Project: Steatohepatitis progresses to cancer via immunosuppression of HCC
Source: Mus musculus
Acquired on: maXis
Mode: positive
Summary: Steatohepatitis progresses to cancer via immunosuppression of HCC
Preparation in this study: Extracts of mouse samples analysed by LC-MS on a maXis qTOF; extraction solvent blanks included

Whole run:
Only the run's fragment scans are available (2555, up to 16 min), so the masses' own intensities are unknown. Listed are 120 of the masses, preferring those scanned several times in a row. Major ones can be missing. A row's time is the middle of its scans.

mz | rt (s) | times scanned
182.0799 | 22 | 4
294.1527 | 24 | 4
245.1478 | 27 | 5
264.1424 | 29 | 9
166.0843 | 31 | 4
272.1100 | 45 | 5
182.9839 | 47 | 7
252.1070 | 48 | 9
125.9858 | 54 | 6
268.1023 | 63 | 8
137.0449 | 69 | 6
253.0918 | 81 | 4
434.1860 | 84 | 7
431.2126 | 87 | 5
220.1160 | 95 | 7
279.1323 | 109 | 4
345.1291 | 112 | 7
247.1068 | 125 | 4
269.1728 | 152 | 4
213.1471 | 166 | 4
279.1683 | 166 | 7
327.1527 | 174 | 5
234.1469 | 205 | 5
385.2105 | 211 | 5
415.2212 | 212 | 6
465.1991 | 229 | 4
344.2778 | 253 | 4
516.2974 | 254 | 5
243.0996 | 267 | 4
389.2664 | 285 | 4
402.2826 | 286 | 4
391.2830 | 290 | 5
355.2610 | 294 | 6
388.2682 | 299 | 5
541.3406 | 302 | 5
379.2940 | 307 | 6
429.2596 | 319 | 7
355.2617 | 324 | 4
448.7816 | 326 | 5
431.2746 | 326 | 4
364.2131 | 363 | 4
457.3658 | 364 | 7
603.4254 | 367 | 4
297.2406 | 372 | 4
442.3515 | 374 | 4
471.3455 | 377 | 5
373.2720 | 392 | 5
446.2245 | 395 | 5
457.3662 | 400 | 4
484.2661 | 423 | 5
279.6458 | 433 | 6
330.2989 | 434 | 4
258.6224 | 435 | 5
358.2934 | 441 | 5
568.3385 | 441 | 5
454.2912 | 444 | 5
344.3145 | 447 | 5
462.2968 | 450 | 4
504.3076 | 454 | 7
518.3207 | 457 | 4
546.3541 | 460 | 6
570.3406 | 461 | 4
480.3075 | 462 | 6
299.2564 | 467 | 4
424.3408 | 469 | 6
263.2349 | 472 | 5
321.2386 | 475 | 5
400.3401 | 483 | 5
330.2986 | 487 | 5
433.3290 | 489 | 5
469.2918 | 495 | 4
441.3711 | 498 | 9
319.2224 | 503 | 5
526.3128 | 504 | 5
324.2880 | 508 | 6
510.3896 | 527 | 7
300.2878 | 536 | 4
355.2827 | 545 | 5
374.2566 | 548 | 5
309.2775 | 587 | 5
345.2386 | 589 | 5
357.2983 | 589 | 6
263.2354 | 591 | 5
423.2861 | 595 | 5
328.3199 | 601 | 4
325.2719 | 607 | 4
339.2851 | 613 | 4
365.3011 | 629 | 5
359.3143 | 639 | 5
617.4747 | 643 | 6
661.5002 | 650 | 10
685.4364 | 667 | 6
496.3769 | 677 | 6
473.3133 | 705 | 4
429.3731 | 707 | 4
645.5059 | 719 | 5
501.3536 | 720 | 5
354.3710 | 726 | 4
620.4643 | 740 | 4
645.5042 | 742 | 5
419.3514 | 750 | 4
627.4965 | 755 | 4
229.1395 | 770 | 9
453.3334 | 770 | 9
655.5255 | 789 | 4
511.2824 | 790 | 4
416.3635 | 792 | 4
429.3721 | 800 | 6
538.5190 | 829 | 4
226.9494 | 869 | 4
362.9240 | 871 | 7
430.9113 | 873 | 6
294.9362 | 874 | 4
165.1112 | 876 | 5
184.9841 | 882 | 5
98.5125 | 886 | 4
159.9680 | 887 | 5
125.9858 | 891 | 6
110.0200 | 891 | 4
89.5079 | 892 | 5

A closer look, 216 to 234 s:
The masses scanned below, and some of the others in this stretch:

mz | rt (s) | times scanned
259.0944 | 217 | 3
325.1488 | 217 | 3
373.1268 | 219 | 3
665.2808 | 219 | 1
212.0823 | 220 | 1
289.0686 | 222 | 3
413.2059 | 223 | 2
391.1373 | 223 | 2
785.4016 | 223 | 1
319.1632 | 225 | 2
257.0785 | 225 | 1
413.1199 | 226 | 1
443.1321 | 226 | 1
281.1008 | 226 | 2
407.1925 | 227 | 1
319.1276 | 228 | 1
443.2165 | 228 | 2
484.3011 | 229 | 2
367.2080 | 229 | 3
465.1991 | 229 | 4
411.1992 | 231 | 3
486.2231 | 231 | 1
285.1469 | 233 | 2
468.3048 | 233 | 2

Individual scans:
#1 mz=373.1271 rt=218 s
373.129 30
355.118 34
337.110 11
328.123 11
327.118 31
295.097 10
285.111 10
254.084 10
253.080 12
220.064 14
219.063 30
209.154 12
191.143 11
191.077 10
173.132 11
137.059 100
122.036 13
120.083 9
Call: C20H21O7+; most likely C20H20O7 as [M+H]+. No structure assigned. A better scan would help confirm this. (p = 0.76).
Candidates for C20H20O7 [M+H]+, with the chance of each: COc1cc(C2OC(=O)C3C(c4ccc(O)c(OC)c4)OCC23)ccc1O, p=0.09; COc1cc(O)cc(C2OC(=O)C3C(c4cc(O)cc(OC)c4)OCC23)c1, p=0.04; other, p=0.87

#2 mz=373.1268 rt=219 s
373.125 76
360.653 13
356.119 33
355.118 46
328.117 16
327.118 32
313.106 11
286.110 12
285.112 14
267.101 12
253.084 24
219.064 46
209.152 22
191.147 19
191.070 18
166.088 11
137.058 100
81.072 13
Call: Tentative composition C20H21O7+. (p = 0.83).
Candidates for C20H20O7 [M+H]+, with the chance of each: COc1cc(C2OC(=O)C3C(c4ccc(O)c(OC)c4)OCC23)ccc1O, p=0.12; COc1cc(O)cc(C2OC(=O)C3C(c4cc(O)cc(OC)c4)OCC23)c1, p=0.10; COc1cc(CC2C(=O)OCC2c2cc(OC)c3c(c2)OCO3)ccc1O, p=0.05; other, p=0.73

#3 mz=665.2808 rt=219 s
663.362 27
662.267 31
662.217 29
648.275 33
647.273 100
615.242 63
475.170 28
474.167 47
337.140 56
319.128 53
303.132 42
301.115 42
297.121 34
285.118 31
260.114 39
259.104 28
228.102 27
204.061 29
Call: Ranked ion formulas (unconfirmed): C39H41N2O8+, score 0.12; C37H42N2NaO8+, score 0.10. Mass differences fit H2O to 647.273.

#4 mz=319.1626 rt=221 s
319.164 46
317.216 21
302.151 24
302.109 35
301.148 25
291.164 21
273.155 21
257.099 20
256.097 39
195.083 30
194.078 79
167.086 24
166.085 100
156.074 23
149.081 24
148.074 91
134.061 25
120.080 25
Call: Tentative composition C17H23N2O4+. A better scan would help confirm this.

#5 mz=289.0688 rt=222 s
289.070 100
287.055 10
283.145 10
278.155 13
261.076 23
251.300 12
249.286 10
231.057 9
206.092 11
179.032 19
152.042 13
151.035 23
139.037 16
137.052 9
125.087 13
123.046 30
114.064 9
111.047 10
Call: Tentative composition C15H13O6+.

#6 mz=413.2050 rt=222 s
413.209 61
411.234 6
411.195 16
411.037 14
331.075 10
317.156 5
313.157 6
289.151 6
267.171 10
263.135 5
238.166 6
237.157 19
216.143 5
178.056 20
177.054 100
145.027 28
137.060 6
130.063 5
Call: C23H29N2O5+; most likely C23H28N2O5 as [M+H]+. No structure assigned. (p = 0.94). Class: Cinnamic acids and derivatives.
Candidates for C23H28N2O5 [M+H]+, with the chance of each: COc1cc(C=CC(=O)NCCCCNC(=O)CCc2ccc(O)cc2)ccc1O (in silico), p=0.14; other, p=0.86

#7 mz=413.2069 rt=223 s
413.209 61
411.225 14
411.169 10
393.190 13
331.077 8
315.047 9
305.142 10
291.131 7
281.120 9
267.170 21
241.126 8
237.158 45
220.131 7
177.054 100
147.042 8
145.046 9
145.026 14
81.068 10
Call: C23H29N2O5+; most likely C23H28N2O5 as [M+H]+. No structure assigned. A better scan would help confirm this. (p = 0.87).
Candidates for C23H28N2O5 [M+H]+, with the chance of each: COc1cc(C=CC(=O)NCCCCNC(=O)CCc2ccc(O)cc2)ccc1O (in silico), p=0.12; other, p=0.88

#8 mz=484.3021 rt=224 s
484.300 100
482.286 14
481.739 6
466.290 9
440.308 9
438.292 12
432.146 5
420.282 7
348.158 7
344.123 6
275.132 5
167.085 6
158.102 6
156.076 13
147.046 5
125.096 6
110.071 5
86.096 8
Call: Mass differences fit H2O to 466.290. Low-mass fragments fit 86.096 C5H12N+. Possible markers: 86.096 (leucine or isoleucine immonium).

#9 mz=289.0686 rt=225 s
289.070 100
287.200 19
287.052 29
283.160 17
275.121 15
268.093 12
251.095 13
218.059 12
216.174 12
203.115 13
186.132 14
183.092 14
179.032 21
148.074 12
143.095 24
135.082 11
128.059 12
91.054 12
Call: The ion is C15H13O6+. A better scan would help confirm this. Some main peaks are unassigned, so the spectrum may be mixed.

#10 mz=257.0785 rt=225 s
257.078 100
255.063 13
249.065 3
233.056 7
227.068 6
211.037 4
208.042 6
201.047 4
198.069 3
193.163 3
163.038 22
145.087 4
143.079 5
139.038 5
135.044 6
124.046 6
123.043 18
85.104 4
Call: The ion is C15H13O4+. A better scan would help confirm this.

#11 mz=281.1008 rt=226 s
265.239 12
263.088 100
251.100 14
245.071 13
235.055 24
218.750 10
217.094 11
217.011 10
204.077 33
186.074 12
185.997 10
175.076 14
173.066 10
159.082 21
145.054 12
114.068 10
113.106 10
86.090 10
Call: Mass differences fit H2O to 263.088. Low-mass fragments fit 113.106 C6H13N2+.

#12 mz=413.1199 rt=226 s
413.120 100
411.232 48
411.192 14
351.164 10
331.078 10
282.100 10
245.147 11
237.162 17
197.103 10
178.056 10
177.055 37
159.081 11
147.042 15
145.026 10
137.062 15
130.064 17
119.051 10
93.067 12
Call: The ion is C20H22NaO8+. This ion alone may not settle the call.

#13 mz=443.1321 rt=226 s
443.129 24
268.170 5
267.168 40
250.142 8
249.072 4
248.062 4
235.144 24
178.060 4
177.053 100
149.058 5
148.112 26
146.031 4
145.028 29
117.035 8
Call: C21H24NaO9+; most likely C21H24O9 as [M+Na]+. No structure assigned. (p = 0.94) Class: Cinnamic acids and derivatives.

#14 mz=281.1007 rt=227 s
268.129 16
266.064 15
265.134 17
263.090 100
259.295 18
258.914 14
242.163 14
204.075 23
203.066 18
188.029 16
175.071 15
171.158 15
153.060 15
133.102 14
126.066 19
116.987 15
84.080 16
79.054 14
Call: Mass differences fit H2O to 263.090. Low-mass fragments fit 84.080 C5H10N+, 79.054 C6H7+. Possible markers: 84.080 (lysine or pipecolate immonium).

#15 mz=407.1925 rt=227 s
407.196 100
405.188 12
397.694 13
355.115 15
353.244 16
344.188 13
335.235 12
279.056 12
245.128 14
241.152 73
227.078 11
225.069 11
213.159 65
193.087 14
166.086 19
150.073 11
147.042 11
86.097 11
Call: Low-mass fragments fit 86.097 C5H12N+. Possible markers: 86.097 (leucine or isoleucine immonium).

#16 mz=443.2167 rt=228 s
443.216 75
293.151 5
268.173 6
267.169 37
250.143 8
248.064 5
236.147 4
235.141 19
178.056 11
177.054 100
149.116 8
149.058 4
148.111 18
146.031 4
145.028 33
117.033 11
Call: The ion is C24H31N2O6+. (p = 0.99) Class: Cinnamic acids and derivatives.

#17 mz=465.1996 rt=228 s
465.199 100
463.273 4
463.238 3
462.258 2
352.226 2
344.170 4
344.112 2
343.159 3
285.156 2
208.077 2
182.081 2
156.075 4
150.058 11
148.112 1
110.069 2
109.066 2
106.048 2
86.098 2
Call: The ion is C24H30N2NaO6+. This ion alone may not settle the call.

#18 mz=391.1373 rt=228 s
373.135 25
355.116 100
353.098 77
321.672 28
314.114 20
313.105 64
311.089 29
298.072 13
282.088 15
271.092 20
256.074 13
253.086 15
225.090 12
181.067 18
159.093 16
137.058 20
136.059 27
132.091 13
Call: Tentative composition C20H23O8+. (p = 0.69)

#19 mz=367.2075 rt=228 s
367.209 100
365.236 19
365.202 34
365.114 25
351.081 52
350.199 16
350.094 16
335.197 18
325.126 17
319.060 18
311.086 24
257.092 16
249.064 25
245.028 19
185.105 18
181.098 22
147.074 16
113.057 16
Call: Tentative composition C20H31O6+. A better scan would help confirm this. Some main peaks are unassigned, so the spectrum may be mixed.

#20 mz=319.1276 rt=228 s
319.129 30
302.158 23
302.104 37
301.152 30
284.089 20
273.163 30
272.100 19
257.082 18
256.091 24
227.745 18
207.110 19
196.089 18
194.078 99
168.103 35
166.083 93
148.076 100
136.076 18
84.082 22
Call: Mass differences fit H2O + NH3 to 284.089.

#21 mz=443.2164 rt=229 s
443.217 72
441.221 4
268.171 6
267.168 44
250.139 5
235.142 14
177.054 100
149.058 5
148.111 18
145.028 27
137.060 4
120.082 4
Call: The ion is C24H31N2O6+. (p = 0.99)

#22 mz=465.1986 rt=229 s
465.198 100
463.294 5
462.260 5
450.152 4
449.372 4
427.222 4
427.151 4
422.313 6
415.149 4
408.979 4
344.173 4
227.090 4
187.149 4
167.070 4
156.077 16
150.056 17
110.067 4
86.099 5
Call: The ion is C24H30N2NaO6+. This ion alone may not settle the call.

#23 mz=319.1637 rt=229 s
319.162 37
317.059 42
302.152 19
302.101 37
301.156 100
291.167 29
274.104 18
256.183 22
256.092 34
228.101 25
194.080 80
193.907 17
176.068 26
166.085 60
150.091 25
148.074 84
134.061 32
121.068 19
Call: C17H23N2O4+; most likely C17H22N2O4 as [M+H]+. No structure assigned.

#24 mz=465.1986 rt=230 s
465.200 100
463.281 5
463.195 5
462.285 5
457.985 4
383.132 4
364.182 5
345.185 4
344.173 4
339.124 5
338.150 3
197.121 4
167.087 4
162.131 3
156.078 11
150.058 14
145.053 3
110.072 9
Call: The ion is C24H30N2NaO6+. This ion alone may not settle the call.

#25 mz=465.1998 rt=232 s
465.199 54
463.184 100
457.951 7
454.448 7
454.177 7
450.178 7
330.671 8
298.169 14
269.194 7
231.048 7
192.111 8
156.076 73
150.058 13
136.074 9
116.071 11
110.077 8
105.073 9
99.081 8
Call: Tentative composition C24H30N2NaO6+. This ion alone may not settle the call.

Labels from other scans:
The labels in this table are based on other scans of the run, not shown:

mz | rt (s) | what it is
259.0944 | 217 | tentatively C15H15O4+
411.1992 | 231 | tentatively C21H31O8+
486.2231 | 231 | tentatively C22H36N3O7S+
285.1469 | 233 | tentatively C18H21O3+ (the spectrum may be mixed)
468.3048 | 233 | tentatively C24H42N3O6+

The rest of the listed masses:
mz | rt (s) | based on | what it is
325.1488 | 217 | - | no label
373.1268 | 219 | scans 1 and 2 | probably C20H20O7 [M+H]+
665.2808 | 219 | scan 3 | no label
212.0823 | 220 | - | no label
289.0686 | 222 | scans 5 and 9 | tentatively C15H13O6+
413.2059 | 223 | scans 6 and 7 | probably C23H28N2O5 [M+H]+
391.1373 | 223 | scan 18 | tentatively C20H23O8+
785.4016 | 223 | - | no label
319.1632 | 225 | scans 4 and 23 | probably C17H22N2O4 [M+H]+
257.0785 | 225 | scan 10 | probably C15H13O4+
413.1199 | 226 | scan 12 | probably C20H22NaO8+
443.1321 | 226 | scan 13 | probably C21H24O9 [M+Na]+
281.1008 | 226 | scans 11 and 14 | no label
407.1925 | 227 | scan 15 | no label
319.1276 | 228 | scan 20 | no label
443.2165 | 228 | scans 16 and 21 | C24H31N2O6+
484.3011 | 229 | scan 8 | no label
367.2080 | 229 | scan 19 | tentatively C20H31O6+ (the spectrum may be mixed)
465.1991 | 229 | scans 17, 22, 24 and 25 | probably C24H30N2NaO6+